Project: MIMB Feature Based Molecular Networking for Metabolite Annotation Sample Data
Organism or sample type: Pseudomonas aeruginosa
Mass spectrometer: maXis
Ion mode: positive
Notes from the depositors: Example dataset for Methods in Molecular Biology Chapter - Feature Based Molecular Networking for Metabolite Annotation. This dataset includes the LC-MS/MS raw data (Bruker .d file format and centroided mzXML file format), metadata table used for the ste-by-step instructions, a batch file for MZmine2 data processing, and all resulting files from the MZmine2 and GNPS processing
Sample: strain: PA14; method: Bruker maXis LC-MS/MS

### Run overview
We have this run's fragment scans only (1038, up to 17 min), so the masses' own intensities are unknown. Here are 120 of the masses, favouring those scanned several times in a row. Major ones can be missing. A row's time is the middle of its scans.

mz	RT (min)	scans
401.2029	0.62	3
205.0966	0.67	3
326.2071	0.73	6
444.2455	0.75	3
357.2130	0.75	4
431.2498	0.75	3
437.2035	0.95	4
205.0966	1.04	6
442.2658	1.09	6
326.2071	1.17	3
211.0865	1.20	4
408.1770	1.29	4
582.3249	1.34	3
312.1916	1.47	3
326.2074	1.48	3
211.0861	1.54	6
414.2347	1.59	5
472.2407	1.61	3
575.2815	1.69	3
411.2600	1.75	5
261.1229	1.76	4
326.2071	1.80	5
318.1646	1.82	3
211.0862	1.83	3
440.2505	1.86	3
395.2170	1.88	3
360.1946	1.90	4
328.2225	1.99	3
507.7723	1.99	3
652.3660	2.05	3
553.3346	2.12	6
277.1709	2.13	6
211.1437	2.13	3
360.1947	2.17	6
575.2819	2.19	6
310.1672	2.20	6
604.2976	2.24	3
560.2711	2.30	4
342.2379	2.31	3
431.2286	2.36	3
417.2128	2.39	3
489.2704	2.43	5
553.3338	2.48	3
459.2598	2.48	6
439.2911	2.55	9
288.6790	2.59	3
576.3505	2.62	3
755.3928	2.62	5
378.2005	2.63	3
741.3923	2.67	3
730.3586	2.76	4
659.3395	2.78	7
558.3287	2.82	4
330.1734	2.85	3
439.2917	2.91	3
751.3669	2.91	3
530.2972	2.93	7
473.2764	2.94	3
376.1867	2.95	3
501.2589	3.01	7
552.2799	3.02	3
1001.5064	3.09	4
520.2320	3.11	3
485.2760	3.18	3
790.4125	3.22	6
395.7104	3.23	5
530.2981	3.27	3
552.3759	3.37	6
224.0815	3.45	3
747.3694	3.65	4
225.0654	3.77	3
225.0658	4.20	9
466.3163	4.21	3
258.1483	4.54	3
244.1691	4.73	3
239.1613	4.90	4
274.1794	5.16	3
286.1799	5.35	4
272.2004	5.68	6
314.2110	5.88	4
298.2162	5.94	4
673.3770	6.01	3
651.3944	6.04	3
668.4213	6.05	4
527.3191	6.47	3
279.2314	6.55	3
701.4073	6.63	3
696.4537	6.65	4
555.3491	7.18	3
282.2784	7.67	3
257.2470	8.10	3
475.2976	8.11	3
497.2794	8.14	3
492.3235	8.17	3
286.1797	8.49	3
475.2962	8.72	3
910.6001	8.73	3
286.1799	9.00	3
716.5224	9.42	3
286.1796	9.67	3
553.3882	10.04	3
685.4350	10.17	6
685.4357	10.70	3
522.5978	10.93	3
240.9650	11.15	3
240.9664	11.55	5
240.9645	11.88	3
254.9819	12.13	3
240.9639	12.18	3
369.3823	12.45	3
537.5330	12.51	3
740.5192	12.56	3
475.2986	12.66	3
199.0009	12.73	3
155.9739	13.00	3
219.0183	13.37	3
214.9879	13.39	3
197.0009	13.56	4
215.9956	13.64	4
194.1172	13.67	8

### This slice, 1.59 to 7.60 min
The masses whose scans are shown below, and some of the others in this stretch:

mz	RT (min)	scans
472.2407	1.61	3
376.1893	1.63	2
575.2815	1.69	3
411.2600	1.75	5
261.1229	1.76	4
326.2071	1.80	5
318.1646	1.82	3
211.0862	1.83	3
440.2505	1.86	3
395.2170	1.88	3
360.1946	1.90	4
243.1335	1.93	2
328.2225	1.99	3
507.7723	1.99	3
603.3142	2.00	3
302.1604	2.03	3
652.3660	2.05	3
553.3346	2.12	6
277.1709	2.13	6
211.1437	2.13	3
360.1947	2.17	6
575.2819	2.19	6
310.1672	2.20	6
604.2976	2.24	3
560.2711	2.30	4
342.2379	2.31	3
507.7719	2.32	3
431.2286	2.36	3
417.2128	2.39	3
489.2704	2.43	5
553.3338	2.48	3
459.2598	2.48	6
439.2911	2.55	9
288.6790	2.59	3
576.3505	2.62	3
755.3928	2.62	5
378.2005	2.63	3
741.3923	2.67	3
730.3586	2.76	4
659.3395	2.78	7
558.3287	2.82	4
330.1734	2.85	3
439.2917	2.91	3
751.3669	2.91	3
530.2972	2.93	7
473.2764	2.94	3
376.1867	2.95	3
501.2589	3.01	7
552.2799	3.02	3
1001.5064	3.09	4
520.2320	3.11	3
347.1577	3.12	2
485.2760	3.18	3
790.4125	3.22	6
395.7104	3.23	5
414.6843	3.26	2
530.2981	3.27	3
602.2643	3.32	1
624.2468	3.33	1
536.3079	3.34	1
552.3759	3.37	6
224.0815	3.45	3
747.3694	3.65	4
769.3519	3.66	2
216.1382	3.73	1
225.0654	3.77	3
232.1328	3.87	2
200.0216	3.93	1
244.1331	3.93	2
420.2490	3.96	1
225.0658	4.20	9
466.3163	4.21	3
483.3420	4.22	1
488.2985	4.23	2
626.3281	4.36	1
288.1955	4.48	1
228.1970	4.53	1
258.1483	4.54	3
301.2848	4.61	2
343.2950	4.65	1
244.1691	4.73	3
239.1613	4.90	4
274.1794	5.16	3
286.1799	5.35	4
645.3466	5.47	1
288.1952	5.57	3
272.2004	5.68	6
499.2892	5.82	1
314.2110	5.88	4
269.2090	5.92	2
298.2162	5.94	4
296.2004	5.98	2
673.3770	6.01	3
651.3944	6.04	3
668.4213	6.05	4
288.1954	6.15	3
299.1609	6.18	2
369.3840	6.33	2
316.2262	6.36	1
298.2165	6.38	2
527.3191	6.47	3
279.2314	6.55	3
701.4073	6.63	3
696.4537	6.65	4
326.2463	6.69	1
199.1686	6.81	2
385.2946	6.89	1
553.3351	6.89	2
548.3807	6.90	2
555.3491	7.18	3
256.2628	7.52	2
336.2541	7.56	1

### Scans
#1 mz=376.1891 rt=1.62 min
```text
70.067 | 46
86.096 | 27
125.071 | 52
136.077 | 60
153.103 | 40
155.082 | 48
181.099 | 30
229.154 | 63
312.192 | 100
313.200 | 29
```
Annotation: Best ion formula, uncertain: C16H30N3O5S+.
Peak assignments: m/z 86.096 C5H12N+; m/z 125.071 C6H9N2O+; m/z 155.082 C7H11N2O2+; m/z 229.154 C11H21N2O3+ (loss of C5H9NO2S); m/z 312.192 C15H26N3O4+ (loss of CH4OS); m/z 313.200 C15H27N3O4+•

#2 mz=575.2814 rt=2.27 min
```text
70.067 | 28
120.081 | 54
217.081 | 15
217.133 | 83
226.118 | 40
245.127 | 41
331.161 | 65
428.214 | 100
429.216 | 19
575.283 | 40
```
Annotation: Likely NC(=O)CCC(NC(=O)C1CCCN1C(=O)C1CCCN1C(=O)C(N)Cc1ccccc1)C(=O)NC(CO)C(=O)O or a close isomer (C27H38N6O8, [M+H]+).
Peak assignments: m/z 120.081 C8H10N+; m/z 217.133 C13H17N2O+; m/z 245.127 C14H17N2O2+; m/z 331.161 C13H23N4O6+; m/z 428.214 C18H30N5O7+ (loss of C9H9NO); m/z 575.283 C27H39N6O8+ precursor

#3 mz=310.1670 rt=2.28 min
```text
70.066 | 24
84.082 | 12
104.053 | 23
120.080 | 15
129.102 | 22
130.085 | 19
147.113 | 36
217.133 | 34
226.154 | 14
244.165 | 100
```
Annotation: Small ions: 120.080 C8H10N+, 84.082 C5H10N+. Often a marker: 120.080 (phenylalanine immonium); isomers are possible. Formula: undetermined. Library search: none.

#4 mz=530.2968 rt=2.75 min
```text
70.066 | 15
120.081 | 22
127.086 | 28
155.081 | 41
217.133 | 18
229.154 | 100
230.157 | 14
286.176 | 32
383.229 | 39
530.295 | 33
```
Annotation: Ion C27H40N5O6+, likely [M+H]+ of C27H39N5O6; structure open. Likely class: Polypeptides.
Peak assignments: m/z 70.066 C4H8N+; m/z 120.081 C8H10N+; m/z 127.086 C6H11N2O+; m/z 155.081 C7H11N2O2+; m/z 217.133 C13H17N2O+; m/z 229.154 C11H21N2O3+; m/z 286.176 C13H24N3O4+; m/z 383.229 C18H31N4O5+ (loss of C9H9NO); m/z 530.295 C27H40N5O6+ precursor

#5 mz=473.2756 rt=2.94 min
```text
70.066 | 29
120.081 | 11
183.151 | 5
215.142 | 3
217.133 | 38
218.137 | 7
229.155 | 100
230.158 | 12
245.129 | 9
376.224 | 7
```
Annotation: Ion C25H37N4O5+, likely [M+H]+ of C25H36N4O5; structure open.
Peak assignments: m/z 120.081 C8H10N+; m/z 217.133 C13H17N2O+; m/z 229.155 C11H21N2O3+; m/z 245.129 C14H17N2O2+; m/z 376.224 C20H30N3O4+ (loss of C5H7NO)
Chance of each structure for C25H36N4O5 [M+H]+: CCC(C)C(NC(=O)C1CCCN1C(=O)C(Cc1ccccc1)NC(=O)C1CCCN1)C(=O)O (in silico): 0.19; CC(C)CC(NC(=O)C1CCCN1C(=O)C(Cc1ccccc1)NC(=O)C1CCCN1)C(=O)O (in silico): 0.03; none of these: 0.78

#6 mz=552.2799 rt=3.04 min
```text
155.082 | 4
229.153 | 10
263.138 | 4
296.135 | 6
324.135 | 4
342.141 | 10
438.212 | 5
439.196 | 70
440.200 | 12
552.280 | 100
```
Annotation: Ion C27H39N5NaO6+, likely [M+Na]+ of C27H39N5O6; structure open.
Peak assignments: m/z 155.082 C7H11N2O2+; m/z 229.153 C9H22N2NaO3+; m/z 263.138 C14H19N2O3+; m/z 324.135 C18H18N3O3+; m/z 552.280 C27H39N5NaO6+ precursor
Chance of each structure for C27H39N5O6 [M+Na]+: CCC(C)C(NC(=O)C1CCCN1C(=O)C(Cc1ccccc1)NC(=O)C1CCCN1C(=O)CN)C(=O)O: 0.48; CC(C)CC(NC(=O)C1CCCN1C(=O)C(Cc1ccccc1)NC(=O)C1CCCN1C(=O)CN)C(=O)O: 0.11; none of these: 0.41

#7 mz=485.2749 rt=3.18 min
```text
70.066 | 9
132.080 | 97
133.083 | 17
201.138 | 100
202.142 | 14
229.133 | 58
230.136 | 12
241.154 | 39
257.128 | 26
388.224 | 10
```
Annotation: Ion C26H37N4O5+, likely [M+H]+ of C26H36N4O5; structure open.
Peak assignments: m/z 70.066 C4H8N+; m/z 132.080 C9H10N+; m/z 201.138 C13H17N2+; m/z 229.133 C14H17N2O+; m/z 241.154 C12H21N2O3+; m/z 257.128 C15H17N2O2+; m/z 388.224 C21H30N3O4+ (loss of C5H7NO)

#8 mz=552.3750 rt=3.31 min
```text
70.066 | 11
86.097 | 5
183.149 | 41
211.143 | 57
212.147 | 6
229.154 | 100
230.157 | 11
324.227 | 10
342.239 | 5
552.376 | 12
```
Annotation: Ion C28H50N5O6+, likely [M+H]+ of C28H49N5O6; structure open.
Peak assignments: m/z 70.066 C4H8N+; m/z 86.097 C5H12N+; m/z 183.149 C10H19N2O+; m/z 211.143 C11H19N2O2+; m/z 229.154 C11H21N2O3+; m/z 324.227 C17H30N3O3+; m/z 342.239 C17H32N3O4+; m/z 552.376 C28H50N5O6+ precursor
Chance of each structure for C28H49N5O6 [M+H]+: CC(C)CC(N)C(=O)N1CCCC1C(=O)NC(CC(C)C)C(=O)N1CCCC1C(=O)NC(CC(C)C)C(=O)O: 0.33; CCC(C)C(N)C(=O)N1CCCC1C(=O)NC(C(=O)N1CCCC1C(=O)NC(C(=O)O)C(C)CC)C(C)CC (in silico): 0.10; none of these: 0.57

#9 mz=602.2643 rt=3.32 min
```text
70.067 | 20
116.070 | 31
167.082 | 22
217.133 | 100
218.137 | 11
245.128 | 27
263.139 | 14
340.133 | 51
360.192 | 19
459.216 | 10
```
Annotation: Ion C29H40N5O7S+, likely [M+H]+ of C29H39N5O7S; structure open.
Peak assignments: m/z 116.070 C5H10NO2+; m/z 167.082 C8H11N2O2+; m/z 217.133 C13H17N2O+; m/z 245.128 C14H17N2O2+; m/z 263.139 C14H19N2O3+; m/z 340.133 C15H22N3O4S+; m/z 459.216 C21H35N2O7S+ (loss of C8H5N3)
Chance of each structure for C29H39N5O7S [M+H]+: CSCCC(NC(=O)C1CCC(=O)N1)C(=O)N1CCCC1C(=O)NC(Cc1ccccc1)C(=O)N1CCCC1C(=O)O (in silico): 0.22; none of these: 0.78

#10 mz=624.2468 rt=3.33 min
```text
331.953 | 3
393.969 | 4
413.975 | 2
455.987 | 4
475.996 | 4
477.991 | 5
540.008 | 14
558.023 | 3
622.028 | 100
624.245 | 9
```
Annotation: Elutes with scan 9, and the two masses fit one molecule, C29H39N5O7S, as [M+H]+ there and [M+Na]+ here. The ion is then C29H39N5NaO7S+.

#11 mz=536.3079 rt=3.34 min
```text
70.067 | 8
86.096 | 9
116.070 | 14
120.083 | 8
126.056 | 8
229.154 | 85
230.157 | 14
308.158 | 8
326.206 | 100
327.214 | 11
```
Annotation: Best ion formula, uncertain: C26H42N5O7+.
Peak assignments: m/z 86.096 C5H12N+; m/z 116.070 C5H10NO2+; m/z 126.056 C6H8NO2+; m/z 229.154 C11H21N2O3+; m/z 326.206 C16H28N3O4+; m/z 327.214 C13H31N2O7+

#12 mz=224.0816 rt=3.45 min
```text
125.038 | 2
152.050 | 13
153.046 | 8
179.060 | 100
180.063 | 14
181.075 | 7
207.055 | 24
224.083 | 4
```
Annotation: Formula C13H9N3O, ion [M+H]+. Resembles phenazine-1-carboxamide (NC(=O)c1cccc2nc3ccccc3nc12) but not peak for peak; possibly an isomer.
Peak assignments: m/z 152.050 C11H6N+ (loss of C2H4N2O); m/z 179.060 C12H7N2+ (loss of CH3NO); m/z 207.055 C13H7N2O+ (loss of NH3); m/z 224.083 C13H10N3O+ precursor

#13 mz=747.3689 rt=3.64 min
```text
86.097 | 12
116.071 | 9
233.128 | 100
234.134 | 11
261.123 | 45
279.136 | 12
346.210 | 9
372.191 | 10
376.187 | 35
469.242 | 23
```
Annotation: Ion C39H51N6O9+, likely [M+H]+ of C39H50N6O9; structure open.
Peak assignments: m/z 86.097 C5H12N+; m/z 116.071 C5H10NO2+; m/z 233.128 C13H17N2O2+; m/z 261.123 C14H17N2O3+; m/z 279.136 C15H15N6+; m/z 372.191 C20H26N3O4+; m/z 376.187 C19H26N3O5+
Chance of each structure for C39H50N6O9 [M+H]+: CC(C)CC(NC(=O)C(Cc1ccccc1)NC(=O)C1CCC(=O)N1)C(=O)N1CCCC1C(=O)NC(Cc1ccc(O)cc1)C(=O)N1CCCC1C(=O)O (in silico): 0.18; none of these: 0.82

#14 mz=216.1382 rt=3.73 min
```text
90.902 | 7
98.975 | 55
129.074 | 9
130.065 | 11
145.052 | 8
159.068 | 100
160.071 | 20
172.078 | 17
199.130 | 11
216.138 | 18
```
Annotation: Ion C14H18NO+, likely [M+H]+ of C14H17NO; structure open.
Peak assignments: m/z 130.065 C9H8N+ (loss of C5H10O); m/z 159.068 C10H9NO+•; m/z 216.138 C14H18NO+ precursor
Chance of each structure for C14H17NO [M+H]+: Pseudane V, CCCCCc1cc(=O)c2ccccc2[nH]1: 0.22; 2-isopentylquinoline-4-one, CC(C)CCc1cc(=O)c2ccccc2[nH]1: 0.05; none of these: 0.73

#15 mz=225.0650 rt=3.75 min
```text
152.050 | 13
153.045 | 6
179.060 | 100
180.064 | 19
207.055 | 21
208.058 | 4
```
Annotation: Putatively phenazine-1-carboxylic acid (C13H8N2O2, [M+H]+): O=C(O)c1cccc2nc3ccccc3nc12.
Peak assignments: m/z 152.050 C11H6N+ (loss of C2H3NO2); m/z 179.060 C12H7N2+ (loss of CH2O2); m/z 207.055 C13H7N2O+ (loss of H2O)

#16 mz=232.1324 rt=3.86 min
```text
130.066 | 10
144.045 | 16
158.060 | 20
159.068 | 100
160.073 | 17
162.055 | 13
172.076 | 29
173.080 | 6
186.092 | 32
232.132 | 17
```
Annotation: [M+H]+ of C14H17NO2; best candidate, uncertain: 1-hydroxy-2-pentylquinolin-4-one, CCCCCc1cc(=O)c2ccccc2n1O. Likely class: Quinolines and derivatives.
Peak assignments: m/z 130.066 C9H8N+ (loss of C5H10O2); m/z 144.045 C9H6NO+ (loss of C5H12O); m/z 158.060 C10H8NO+ (loss of C4H10O); m/z 159.068 C10H9NO+•; m/z 162.055 C9H8NO2+ (loss of C5H10); m/z 172.076 C11H10NO+ (loss of C3H8O); m/z 186.092 C12H12NO+ (loss of C2H6O); m/z 232.132 C14H18NO2+ precursor
Chance of each structure for C14H17NO2 [M+H]+: 1-hydroxy-2-pentylquinolin-4-one, CCCCCc1cc(=O)c2ccccc2n1O: 0.57; none of these: 0.43

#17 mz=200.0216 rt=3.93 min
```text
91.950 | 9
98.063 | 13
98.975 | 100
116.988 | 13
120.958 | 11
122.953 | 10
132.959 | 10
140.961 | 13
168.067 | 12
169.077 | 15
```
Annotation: Formula: undetermined. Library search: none.

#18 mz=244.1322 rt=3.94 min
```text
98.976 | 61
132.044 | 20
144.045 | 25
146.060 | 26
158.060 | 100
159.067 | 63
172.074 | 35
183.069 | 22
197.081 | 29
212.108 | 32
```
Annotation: Ion C15H18NO2+, likely [M+H]+ of C15H17NO2; structure open.
Peak assignments: m/z 132.044 C8H6NO+ (loss of C7H12O); m/z 144.045 C9H6NO+ (loss of C6H12O); m/z 146.060 C9H8NO+ (loss of C6H10O); m/z 158.060 C10H8NO+ (loss of C5H10O); m/z 183.069 C12H9NO+•; m/z 212.108 C14H14NO+ (loss of CH4O)

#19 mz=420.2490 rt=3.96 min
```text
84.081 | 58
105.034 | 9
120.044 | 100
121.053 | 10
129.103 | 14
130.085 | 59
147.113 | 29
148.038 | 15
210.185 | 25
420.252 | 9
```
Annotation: Small ions: 147.113 C6H15N2O2+, 84.081 C5H10N+. Often a marker: 84.081 (lysine or pipecolate immonium); isomers are possible. Formula: undetermined. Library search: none.

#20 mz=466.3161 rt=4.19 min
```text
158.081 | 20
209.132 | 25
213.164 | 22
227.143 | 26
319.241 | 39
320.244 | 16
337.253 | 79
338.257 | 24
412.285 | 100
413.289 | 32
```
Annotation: Tentative: glycocholic acid (C26H43NO6, [M+H]+), C(C)(CCC(=O)NCC(=O)O)C1CCC2C3C(O)CC4CC(O)CCC4(C)C3CC(O)C12C, or a close isomer.
Peak assignments: m/z 158.081 C7H12NO3+; m/z 209.132 C16H17+; m/z 213.164 C16H21+; m/z 227.143 C16H19O+; m/z 319.241 C24H31+; m/z 337.253 C24H33O+; m/z 412.285 C26H38NO3+ (loss of 3 H2O)

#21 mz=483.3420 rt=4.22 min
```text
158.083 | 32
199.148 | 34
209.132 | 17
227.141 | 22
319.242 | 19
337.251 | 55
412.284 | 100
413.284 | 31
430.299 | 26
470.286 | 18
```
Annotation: Elutes with scan 20, and together they fit one molecule, C26H43NO6, as [M+H]+ there and [M+NH4]+ here. Tentative: glycocholic acid (C26H43NO6, [M+NH4]+), CC(CCC(=O)NCC(=O)O)C1CCC2C3C(O)CC4CC(O)CCC4(C)C3CC(O)C12C, or a close isomer.
Peak assignments: m/z 158.083 C10H10N2+•; m/z 199.148 C15H19+; m/z 209.132 C16H17+; m/z 319.242 C24H31+; m/z 337.251 C24H33O+; m/z 412.284 C26H38NO3+

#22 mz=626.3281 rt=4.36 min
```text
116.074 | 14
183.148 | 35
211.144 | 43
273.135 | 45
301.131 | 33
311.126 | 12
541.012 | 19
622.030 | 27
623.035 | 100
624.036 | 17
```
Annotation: Ion C31H44N7O7+, likely [M+H]+ of C31H43N7O7; structure open. Some main peaks are unassigned, so the spectrum may be mixed.

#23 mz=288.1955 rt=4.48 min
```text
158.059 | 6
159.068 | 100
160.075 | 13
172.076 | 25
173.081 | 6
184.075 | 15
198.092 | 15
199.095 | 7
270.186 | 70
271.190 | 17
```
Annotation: Composition C18H26NO2+; not identified further.
Peak assignments: m/z 158.059 C10H8NO+ (loss of C8H18O); m/z 159.068 C10H9NO+•; m/z 160.075 C10H10NO+ (loss of C8H16O); m/z 172.076 C11H10NO+ (loss of C7H16O); m/z 270.186 C18H24NO+ (loss of H2O)

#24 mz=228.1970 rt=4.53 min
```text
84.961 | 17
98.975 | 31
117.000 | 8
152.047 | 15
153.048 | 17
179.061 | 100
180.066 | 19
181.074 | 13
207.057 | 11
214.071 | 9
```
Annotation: Best ion formula, uncertain: C13H26NO2+. A better scan would help confirm this. Some main peaks are unassigned, so the spectrum may be mixed.

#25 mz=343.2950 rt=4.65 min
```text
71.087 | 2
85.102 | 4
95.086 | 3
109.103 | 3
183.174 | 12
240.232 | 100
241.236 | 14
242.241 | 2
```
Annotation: [M+H]+ of Lauramidopropyl betaine (C19H38N2O3); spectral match. CCCCCCCCCCCC(=O)NCCC[N+](C)(C)CC(=O)[O-] The spectrum does not place double bonds or branches.
Peak assignments: m/z 95.086 C7H11+; m/z 183.174 C12H23O+ (loss of C7H16N2O2); m/z 240.232 C15H30NO+ (loss of C4H9NO2)

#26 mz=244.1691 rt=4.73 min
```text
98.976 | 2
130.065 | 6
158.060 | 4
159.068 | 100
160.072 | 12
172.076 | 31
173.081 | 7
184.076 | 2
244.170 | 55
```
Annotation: [M+H]+ of C16H21NO: HHQ, CCCCCCCc1cc(=O)c2ccccc2[nH]1.
Peak assignments: m/z 130.065 C9H8N+ (loss of C7H14O); m/z 159.068 C10H9NO+•; m/z 172.076 C11H10NO+ from *CCc1cc(=O)c2ccccc2[nH]1; m/z 244.170 C16H22NO+ precursor
Chance of each structure for C16H21NO [M+H]+: HHQ, CCCCCCCc1cc(=O)c2ccccc2[nH]1: 1.00; none of these: 0.00

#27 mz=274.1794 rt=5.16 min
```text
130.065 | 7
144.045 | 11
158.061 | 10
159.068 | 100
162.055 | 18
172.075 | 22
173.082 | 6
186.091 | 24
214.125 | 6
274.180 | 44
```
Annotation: Ion C17H24NO2+, likely [M+H]+ of C17H23NO2; structure open.
Peak assignments: m/z 130.065 C9H8N+ (loss of C8H16O2); m/z 144.045 C9H6NO+ (loss of C8H18O); m/z 158.061 C10H8NO+ (loss of C7H16O); m/z 159.068 C10H9NO+•; m/z 162.055 C9H8NO2+ (loss of C8H16); m/z 172.075 C11H10NO+ (loss of C6H14O); m/z 186.091 C12H12NO+ (loss of C5H12O); m/z 274.180 C17H24NO2+ precursor
Chance of each structure for C17H23NO2 [M+H]+: 2-n-octyl-4-hydroxyquinoline N-oxide, CCCCCCCCc1cc(O)c2ccccc2[n+]1[O-]: 0.48; 2-heptyl-1-methoxy-4(1H)-quinolinone, CCCCCCCc1cc(=O)c2ccccc2n1OC: 0.05; none of these: 0.47

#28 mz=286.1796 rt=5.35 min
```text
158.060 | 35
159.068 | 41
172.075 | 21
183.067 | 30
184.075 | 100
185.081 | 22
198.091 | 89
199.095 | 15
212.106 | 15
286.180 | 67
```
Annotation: Level 2: C18H23NO2 | [M+H]+ | CCCCCC=CCc1c(C)c(O)c2ccccc2[n+]1[O-].
Peak assignments: m/z 158.060 C10H8NO+ (loss of C8H16O); m/z 159.068 C10H9NO+•; m/z 172.075 C11H10NO+ (loss of C7H14O); m/z 183.067 C12H9NO+•; m/z 184.075 C12H10NO+ (loss of C6H14O); m/z 198.091 C13H12NO+ (loss of C5H12O); m/z 212.106 C14H14NO+ (loss of C4H10O); m/z 286.180 C18H24NO2+ precursor

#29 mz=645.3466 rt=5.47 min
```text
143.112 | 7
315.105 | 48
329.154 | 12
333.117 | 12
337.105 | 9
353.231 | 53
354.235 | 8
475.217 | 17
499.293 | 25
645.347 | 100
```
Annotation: Ion C30H54NaO13+, likely [M+Na]+ of C30H54O13; structure open.
Peak assignments: m/z 315.105 C12H20NaO8+; m/z 329.154 C23H21O2+; m/z 499.293 C26H43O9+; m/z 645.347 C30H54NaO13+ precursor
Chance of each structure for C30H54O13 [M+Na]+: CCCCCCCC(CC(=O)O)OC(=O)CC(CCCCC)OC1OC(C)C(O)C(O)C1OC1OC(C)C(O)C(O)C1O: 0.39; CCCCCCCC(CC(=O)OC(CCCCC)CC(=O)O)OC1OC(C)C(O)C(O)C1OC1OC(C)C(O)C(O)C1O: 0.05; none of these: 0.56

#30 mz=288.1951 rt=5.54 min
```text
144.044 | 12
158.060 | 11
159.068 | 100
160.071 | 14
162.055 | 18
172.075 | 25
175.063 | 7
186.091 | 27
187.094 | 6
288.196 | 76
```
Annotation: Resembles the [M+H]+ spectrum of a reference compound (CCCCCCCCCc1c(C)c(O)c2ccccc2[n+]1[O-], m/z 302.2115); the precursor differs by -CH2. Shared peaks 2, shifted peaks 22. That gives C18H25NO2 ([M+H]+). Reads as one CH2 fewer (demethylated form or lower homolog). The scaffold is a hypothesis.
Peak assignments: m/z 144.044 C9H6NO+ (loss of C9H20O); m/z 158.060 C10H8NO+ (loss of C8H18O); m/z 159.068 C10H9NO+•; m/z 162.055 C9H8NO2+ (loss of C9H18); m/z 172.075 C11H10NO+ (loss of C7H16O); m/z 186.091 C12H12NO+ (loss of C6H14O); m/z 288.196 C18H26NO2+ precursor

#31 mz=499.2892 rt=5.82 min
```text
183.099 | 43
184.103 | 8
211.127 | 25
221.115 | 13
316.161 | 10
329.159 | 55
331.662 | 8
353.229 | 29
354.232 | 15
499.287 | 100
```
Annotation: Formula: undetermined. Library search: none.

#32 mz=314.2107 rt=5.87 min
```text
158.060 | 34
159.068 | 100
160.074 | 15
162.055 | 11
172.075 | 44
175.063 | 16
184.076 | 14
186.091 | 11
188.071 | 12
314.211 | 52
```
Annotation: Ion C20H28NO2+, likely [M+H]+ of C20H27NO2; structure open.
Peak assignments: m/z 158.060 C10H8NO+ (loss of C10H20O); m/z 159.068 C10H9NO+•; m/z 162.055 C9H8NO2+ (loss of C11H20); m/z 172.075 C11H10NO+ (loss of C9H18O); m/z 175.063 C10H9NO2+•; m/z 184.076 C12H10NO+ (loss of C8H18O); m/z 186.091 C12H12NO+ (loss of C8H16O); m/z 188.071 C11H10NO2+ (loss of C9H18); m/z 314.211 C20H28NO2+ precursor

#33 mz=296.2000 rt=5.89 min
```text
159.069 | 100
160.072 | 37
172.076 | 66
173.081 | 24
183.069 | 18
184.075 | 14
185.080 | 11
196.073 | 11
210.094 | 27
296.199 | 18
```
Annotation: Composition C20H26NO+; not identified further.
Peak assignments: m/z 159.069 C10H9NO+•; m/z 172.076 C11H10NO+ (loss of C9H16); m/z 184.075 C12H10NO+ (loss of C8H16); m/z 296.199 C20H26NO+ precursor

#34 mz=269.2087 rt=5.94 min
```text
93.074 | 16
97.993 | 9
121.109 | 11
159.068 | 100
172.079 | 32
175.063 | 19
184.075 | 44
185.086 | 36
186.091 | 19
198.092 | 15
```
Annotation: Formula: undetermined. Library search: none.

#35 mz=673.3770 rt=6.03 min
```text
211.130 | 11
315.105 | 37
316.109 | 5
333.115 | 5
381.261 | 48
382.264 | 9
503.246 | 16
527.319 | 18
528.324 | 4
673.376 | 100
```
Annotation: Tentatively Rha-Rha-C10-C10, CCCCCCCC(CC(=O)O)OC(=O)CC(CCCCCCC)OC1OC(C)C(O)C(O)C1OC1OC(C)C(O)C(O)C1O or a related isomer (C32H58O13, [M+Na]+). Likely class: Fatty Acyls.
Peak assignments: m/z 211.130 C10H20NaO3+; m/z 315.105 C12H20NaO8+; m/z 333.115 C12H22NaO9+; m/z 381.261 C20H38NaO5+; m/z 527.319 C26H48NaO9+ (loss of C6H10O4); m/z 673.376 C32H58NaO13+ precursor

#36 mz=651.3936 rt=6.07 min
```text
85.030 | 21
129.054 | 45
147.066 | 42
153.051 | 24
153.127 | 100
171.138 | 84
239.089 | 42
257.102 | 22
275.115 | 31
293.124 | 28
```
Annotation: Appears at about the same time as scan 35, and together they fit one molecule, C32H58O13, as [M+Na]+ there and [M+H]+ here. That would make the ion C32H59O13+.
Peak assignments: m/z 129.054 C6H9O3+; m/z 147.066 C6H11O4+; m/z 153.127 C10H17O+; m/z 171.138 C10H19O2+; m/z 257.102 C12H17O6+; m/z 293.124 C12H21O8+
Chance of each structure for C32H58O13 [M+H]+: Rha-Rha-C10-C10, CCCCCCCC(CC(=O)O)OC(=O)CC(CCCCCCC)OC1OC(C)C(O)C(O)C1OC1OC(C)C(O)C(O)C1O: 0.49; CCCCCCCC(CC(=O)O)OC(=O)CC(CCCCCCC)OC1OC(C)C(O)C(OC2OC(C)C(O)C(O)C2O)C1O: 0.08; none of these: 0.43

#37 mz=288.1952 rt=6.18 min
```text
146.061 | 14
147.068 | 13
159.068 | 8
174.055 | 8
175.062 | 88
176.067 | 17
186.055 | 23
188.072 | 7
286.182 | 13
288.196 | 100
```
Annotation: Composition C18H26NO2+; not identified further. Likely class: Quinolines and derivatives.
Peak assignments: m/z 146.061 C9H8NO+ (loss of C9H18O); m/z 147.068 C9H9NO+•; m/z 174.055 C10H8NO2+ (loss of C8H18); m/z 175.062 C10H9NO2+•; m/z 188.072 C11H10NO2+ (loss of C7H16); m/z 288.196 C18H26NO2+ precursor

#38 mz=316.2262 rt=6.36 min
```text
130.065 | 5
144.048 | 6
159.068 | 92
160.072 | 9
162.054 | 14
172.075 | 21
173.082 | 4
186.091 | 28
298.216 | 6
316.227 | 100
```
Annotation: Ion C20H30NO2+, likely [M+H]+ of C20H29NO2; structure open. Likely class: Quinolines and derivatives.
Peak assignments: m/z 130.065 C9H8N+ (loss of C11H22O2); m/z 159.068 C10H9NO+•; m/z 162.054 C9H8NO2+ (loss of C11H22); m/z 172.075 C11H10NO+ (loss of C9H20O); m/z 186.091 C12H12NO+ (loss of C8H18O); m/z 298.216 C20H28NO+ (loss of H2O); m/z 316.227 C20H30NO2+ precursor
Chance of each structure for C20H29NO2 [M+H]+: CCCCCCCCCCCc1cc(O)c2ccccc2[n+]1[O-] (in silico): 0.13; none of these: 0.87

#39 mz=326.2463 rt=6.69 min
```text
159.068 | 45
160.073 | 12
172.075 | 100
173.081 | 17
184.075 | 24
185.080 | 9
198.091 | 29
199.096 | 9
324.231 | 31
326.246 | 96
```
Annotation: Ion C22H32NO+, likely [M+H]+ of C22H31NO; structure open. Likely class: Quinolines and derivatives.
Peak assignments: m/z 159.068 C10H9NO+•; m/z 172.075 C11H10NO+ (loss of C11H22); m/z 184.075 C12H10NO+ (loss of C10H22); m/z 198.091 C13H12NO+ (loss of C9H20); m/z 326.246 C22H32NO+ precursor

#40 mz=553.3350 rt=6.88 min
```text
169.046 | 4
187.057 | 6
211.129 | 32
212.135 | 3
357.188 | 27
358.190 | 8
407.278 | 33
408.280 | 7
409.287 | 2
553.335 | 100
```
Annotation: Ion C28H50NaO9+, likely [M+Na]+ of C28H50O9; structure open.
Peak assignments: m/z 187.057 C6H12NaO5+; m/z 211.129 C10H20NaO3+; m/z 357.188 C16H30NaO7+ (loss of C12H20O2); m/z 553.335 C28H50NaO9+ precursor
Chance of each structure for C28H50O9 [M+Na]+: CCCCCCC=CCC(CC(=O)OC(CCCCCCC)CC(=O)O)OC1OC(C)C(O)C(O)C1O: 0.12; CCCCCCCC=CC(CC(=O)O)OC(=O)CC(CCCCCCC)OC1OC(C)C(O)C(O)C1O (in silico): 0.11; none of these: 0.77

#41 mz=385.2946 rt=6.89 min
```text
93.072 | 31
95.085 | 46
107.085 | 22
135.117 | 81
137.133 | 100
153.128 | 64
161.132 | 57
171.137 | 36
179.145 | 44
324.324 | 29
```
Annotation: Best ion formula, uncertain: C22H41O5+.
Peak assignments: m/z 95.085 C7H11+; m/z 107.085 C8H11+; m/z 135.117 C10H15+; m/z 137.133 C10H17+; m/z 153.128 C10H17O+; m/z 161.132 C12H17+; m/z 171.137 C10H19O2+

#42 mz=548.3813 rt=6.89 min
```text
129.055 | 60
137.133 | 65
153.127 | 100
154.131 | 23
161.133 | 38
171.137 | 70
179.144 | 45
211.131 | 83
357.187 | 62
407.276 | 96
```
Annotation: Appears at about the same time as scan 40, and the two masses fit one molecule, C28H50O9, as [M+Na]+ there and [M+NH4]+ here. Tentatively CCCCC=CCCCC(CC(=O)OC(CCCCCCC)CC(=O)O)OC1OC(C)C(O)C(O)C1O or a related isomer (C28H50O9, [M+NH4]+). Likely class: Fatty Acyls.
Peak assignments: m/z 129.055 C6H9O3+; m/z 137.133 C10H17+; m/z 153.127 C10H17O+; m/z 161.133 C12H17+; m/z 171.137 C10H19O2+
Chance of each structure for C28H50O9 [M+NH4]+: CCCCC=CCCCC(CC(=O)OC(CCCCCCC)CC(=O)O)OC1OC(C)C(O)C(O)C1O: 0.27; CCCCCCC=CCC(CC(=O)O)OC(=O)CC(CCCCCCC)OC1OC(C)C(O)C(O)C1O (in silico): 0.03; none of these: 0.70

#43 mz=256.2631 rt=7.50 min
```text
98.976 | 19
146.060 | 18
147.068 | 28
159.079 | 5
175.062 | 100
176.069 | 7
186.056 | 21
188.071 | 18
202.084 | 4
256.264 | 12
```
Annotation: Best ion formula, uncertain: C16H34NO+. The call may need more than this one scan. Some main peaks are unassigned, so the spectrum may be mixed.

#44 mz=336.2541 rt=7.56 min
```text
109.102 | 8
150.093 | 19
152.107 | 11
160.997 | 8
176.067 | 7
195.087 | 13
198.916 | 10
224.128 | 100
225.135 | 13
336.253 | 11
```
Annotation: Composition C20H34NO3+; not identified further.
Peak assignments: m/z 109.102 C8H13+; m/z 152.107 C9H14NO+ (loss of C11H20O2); m/z 224.128 C12H18NO3+ (loss of C8H16); m/z 225.135 C12H19NO3+•; m/z 336.253 C20H34NO3+ precursor

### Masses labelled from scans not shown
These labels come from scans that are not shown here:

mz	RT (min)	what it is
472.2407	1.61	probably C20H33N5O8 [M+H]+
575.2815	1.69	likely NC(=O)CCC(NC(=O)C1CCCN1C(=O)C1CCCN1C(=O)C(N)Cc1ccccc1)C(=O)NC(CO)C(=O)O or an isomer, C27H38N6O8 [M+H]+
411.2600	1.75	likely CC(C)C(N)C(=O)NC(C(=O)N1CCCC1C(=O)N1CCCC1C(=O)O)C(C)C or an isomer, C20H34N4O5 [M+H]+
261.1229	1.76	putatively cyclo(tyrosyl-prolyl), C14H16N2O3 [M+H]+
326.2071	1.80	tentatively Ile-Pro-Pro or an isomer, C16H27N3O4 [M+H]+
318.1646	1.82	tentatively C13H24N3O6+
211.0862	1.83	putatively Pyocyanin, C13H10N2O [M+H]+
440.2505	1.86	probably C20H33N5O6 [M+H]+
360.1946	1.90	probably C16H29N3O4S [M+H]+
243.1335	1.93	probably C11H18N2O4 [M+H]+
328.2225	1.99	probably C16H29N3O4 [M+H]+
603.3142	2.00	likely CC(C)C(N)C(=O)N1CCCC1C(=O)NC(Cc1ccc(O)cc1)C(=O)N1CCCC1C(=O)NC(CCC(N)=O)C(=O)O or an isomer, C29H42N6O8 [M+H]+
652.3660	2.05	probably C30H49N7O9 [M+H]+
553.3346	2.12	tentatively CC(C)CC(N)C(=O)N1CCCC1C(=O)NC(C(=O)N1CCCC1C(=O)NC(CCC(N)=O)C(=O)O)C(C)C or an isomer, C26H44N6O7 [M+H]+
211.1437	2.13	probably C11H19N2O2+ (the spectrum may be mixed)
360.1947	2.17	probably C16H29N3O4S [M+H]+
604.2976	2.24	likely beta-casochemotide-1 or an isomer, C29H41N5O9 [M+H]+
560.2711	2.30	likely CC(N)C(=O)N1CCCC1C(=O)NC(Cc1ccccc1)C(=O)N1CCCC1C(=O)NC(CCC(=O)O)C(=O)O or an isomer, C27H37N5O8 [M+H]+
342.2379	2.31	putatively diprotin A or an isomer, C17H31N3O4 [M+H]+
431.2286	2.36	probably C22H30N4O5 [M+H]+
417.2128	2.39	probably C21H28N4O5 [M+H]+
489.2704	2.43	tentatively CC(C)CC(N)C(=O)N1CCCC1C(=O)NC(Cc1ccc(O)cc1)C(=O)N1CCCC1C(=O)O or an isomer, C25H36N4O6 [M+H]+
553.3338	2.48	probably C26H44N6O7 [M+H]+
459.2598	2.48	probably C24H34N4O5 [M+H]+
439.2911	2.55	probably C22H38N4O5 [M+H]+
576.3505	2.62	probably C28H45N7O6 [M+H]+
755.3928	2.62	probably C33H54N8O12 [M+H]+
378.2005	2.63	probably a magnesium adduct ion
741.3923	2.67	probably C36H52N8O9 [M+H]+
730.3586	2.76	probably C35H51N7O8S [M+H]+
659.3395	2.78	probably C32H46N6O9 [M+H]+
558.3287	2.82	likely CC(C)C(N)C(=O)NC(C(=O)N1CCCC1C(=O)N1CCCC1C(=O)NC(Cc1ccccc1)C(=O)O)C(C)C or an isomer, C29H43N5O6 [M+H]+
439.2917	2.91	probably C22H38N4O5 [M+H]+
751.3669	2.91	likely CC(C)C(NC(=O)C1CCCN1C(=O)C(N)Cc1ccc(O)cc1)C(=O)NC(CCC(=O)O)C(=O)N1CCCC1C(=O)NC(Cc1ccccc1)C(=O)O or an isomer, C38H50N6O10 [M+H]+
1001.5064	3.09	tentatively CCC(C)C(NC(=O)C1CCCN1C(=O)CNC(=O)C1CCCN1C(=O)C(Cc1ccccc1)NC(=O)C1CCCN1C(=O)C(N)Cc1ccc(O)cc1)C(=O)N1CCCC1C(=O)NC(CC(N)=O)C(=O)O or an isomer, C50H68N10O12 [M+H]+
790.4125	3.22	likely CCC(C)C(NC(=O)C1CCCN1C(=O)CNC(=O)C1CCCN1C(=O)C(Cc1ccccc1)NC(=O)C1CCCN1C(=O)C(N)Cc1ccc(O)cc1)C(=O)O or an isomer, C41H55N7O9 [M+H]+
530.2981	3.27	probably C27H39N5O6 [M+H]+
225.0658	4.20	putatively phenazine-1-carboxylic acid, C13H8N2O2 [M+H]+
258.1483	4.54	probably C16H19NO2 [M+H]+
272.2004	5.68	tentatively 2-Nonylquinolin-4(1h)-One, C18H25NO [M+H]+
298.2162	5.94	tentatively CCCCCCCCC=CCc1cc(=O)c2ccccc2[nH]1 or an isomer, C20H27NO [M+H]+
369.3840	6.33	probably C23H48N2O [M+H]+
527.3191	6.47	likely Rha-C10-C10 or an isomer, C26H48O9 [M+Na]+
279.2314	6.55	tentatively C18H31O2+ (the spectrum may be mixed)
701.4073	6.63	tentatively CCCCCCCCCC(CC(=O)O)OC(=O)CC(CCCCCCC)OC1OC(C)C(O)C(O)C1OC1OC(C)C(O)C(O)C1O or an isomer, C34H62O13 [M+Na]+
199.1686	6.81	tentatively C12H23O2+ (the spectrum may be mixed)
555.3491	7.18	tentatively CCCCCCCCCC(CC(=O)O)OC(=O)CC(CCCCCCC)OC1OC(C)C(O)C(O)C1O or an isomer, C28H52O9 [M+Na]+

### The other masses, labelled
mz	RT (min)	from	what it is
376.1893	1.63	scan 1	tentatively C16H30N3O5S+
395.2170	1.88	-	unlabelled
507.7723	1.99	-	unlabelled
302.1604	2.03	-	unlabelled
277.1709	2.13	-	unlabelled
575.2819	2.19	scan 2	likely NC(=O)CCC(NC(=O)C1CCCN1C(=O)C1CCCN1C(=O)C(N)Cc1ccccc1)C(=O)NC(CO)C(=O)O or an isomer, C27H38N6O8 [M+H]+
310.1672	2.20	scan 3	unlabelled
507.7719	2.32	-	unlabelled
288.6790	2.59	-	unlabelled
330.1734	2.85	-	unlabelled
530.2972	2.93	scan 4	probably C27H39N5O6 [M+H]+
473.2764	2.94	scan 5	probably C25H36N4O5 [M+H]+
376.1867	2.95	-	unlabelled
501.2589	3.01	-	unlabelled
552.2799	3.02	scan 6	probably C27H39N5O6 [M+Na]+
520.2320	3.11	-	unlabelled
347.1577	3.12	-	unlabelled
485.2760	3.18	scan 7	probably C26H36N4O5 [M+H]+
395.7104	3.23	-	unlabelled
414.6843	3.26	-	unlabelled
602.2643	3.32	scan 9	probably C29H39N5O7S [M+H]+
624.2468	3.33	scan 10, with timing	probably [M+Na]+ of the molecule that gives 602.2643 (C29H39N5O7S)
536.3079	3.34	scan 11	tentatively C26H42N5O7+
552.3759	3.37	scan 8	probably C28H49N5O6 [M+H]+
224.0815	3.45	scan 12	tentatively phenazine-1-carboxamide or an isomer, C13H9N3O [M+H]+
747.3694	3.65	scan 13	probably C39H50N6O9 [M+H]+
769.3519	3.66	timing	probably [M+Na]+ of the molecule that gives 747.3694 (C39H50N6O9)
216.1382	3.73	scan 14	probably C14H17NO [M+H]+
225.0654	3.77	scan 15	putatively phenazine-1-carboxylic acid, C13H8N2O2 [M+H]+
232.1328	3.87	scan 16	tentatively 1-hydroxy-2-pentylquinolin-4-one, C14H17NO2 [M+H]+
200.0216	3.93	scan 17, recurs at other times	unlabelled (perhaps background, or a peak's tail)
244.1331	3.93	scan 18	probably C15H17NO2 [M+H]+
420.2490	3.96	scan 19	unlabelled
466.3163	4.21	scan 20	tentatively glycocholic acid or an isomer, C26H43NO6 [M+H]+
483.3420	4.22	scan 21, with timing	probably [M+NH4]+ of the molecule that gives 466.3163 (tentatively glycocholic acid or an isomer)
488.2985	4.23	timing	probably [M+Na]+ of the molecule that gives 466.3163 (tentatively glycocholic acid or an isomer)
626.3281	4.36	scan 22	probably C31H43N7O7 [M+H]+ (the spectrum may be mixed)
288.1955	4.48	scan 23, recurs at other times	C18H26NO2+ (perhaps background, or a peak's tail)
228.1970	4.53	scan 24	tentatively C13H26NO2+ (the spectrum may be mixed)
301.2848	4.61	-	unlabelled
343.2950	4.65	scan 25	putatively Lauramidopropyl betaine or an isomer, C19H38N2O3 [M+H]+, usually a lab contaminant
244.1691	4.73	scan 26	HHQ, C16H21NO [M+H]+
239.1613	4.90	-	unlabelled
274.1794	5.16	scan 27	probably C17H23NO2 [M+H]+
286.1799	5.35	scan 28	putatively CCCCCC=CCc1c(C)c(O)c2ccccc2[n+]1[O-], C18H23NO2 [M+H]+
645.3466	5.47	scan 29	probably C30H54O13 [M+Na]+
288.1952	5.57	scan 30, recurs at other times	probably C18H25NO2 [M+H]+ (perhaps background, or a peak's tail)
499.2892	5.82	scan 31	unlabelled
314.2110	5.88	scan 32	probably C20H27NO2 [M+H]+
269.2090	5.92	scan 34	unlabelled
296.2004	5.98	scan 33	C20H26NO+
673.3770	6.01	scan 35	tentatively Rha-Rha-C10-C10 or an isomer, C32H58O13 [M+Na]+
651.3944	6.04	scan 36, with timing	probably [M+H]+ of the molecule that gives 673.3770 (tentatively Rha-Rha-C10-C10 or an isomer)
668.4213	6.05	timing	probably [M+NH4]+ of the molecule that gives 673.3770 (tentatively Rha-Rha-C10-C10 or an isomer)
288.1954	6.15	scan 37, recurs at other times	C18H26NO2+ (perhaps background, or a peak's tail)
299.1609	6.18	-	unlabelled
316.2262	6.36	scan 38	probably C20H29NO2 [M+H]+
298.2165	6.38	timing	probably [M+H-H2O]+ of the molecule that gives 316.2262 (C20H29NO2)
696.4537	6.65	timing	probably [M+NH4]+ of the molecule that gives 701.4073 (C34H62O13)
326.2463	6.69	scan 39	probably C22H31NO [M+H]+
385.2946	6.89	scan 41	tentatively C22H41O5+
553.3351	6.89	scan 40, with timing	probably [M+Na]+ of the molecule that gives 548.3807 (C28H50O9)
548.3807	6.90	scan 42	tentatively CCCCC=CCCCC(CC(=O)OC(CCCCCCC)CC(=O)O)OC1OC(C)C(O)C(O)C1O or an isomer, C28H50O9 [M+NH4]+
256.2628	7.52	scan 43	tentatively C16H34NO+ (the spectrum may be mixed)
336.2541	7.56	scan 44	C20H34NO3+

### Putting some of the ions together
- At 3.32 min, 2 masses probably come from one molecule, C29H39N5O7S: 602.2643 [M+H]+ and 624.2468 [M+Na]+.
- At 3.65 min, 2 masses probably come from one molecule, C39H50N6O9: 747.3694 [M+H]+ and 769.3519 [M+Na]+.
- At 4.21 min, 3 masses probably come from one molecule, tentatively glycocholic acid or an isomer (C26H43NO6): 466.3163 [M+H]+, 488.2985 [M+Na]+ and 483.3420 [M+NH4]+.
- At 6.01 min, 3 masses probably come from one molecule, tentatively Rha-Rha-C10-C10 or an isomer (C32H58O13): 673.3770 [M+Na]+, 651.3944 [M+H]+ and 668.4213 [M+NH4]+.
- At 6.36 min, 2 masses probably come from one molecule, C20H29NO2: 316.2262 [M+H]+ and 298.2165 [M+H-H2O]+.
- At 6.63 min, 2 masses probably come from one molecule, tentatively CCCCCCCCCC(CC(=O)O)OC(=O)CC(CCCCCCC)OC1OC(C)C(O)C(O)C1OC1OC(C)C(O)C(O)C1O or an isomer (C34H62O13): 701.4073 [M+Na]+ and 696.4537 [M+NH4]+.
- At 6.90 min, 2 masses probably come from one molecule, tentatively CCCCC=CCCCC(CC(=O)OC(CCCCCCC)CC(=O)O)OC1OC(C)C(O)C(O)C1O or an isomer (C28H50O9): 548.3807 [M+NH4]+ and 553.3351 [M+Na]+.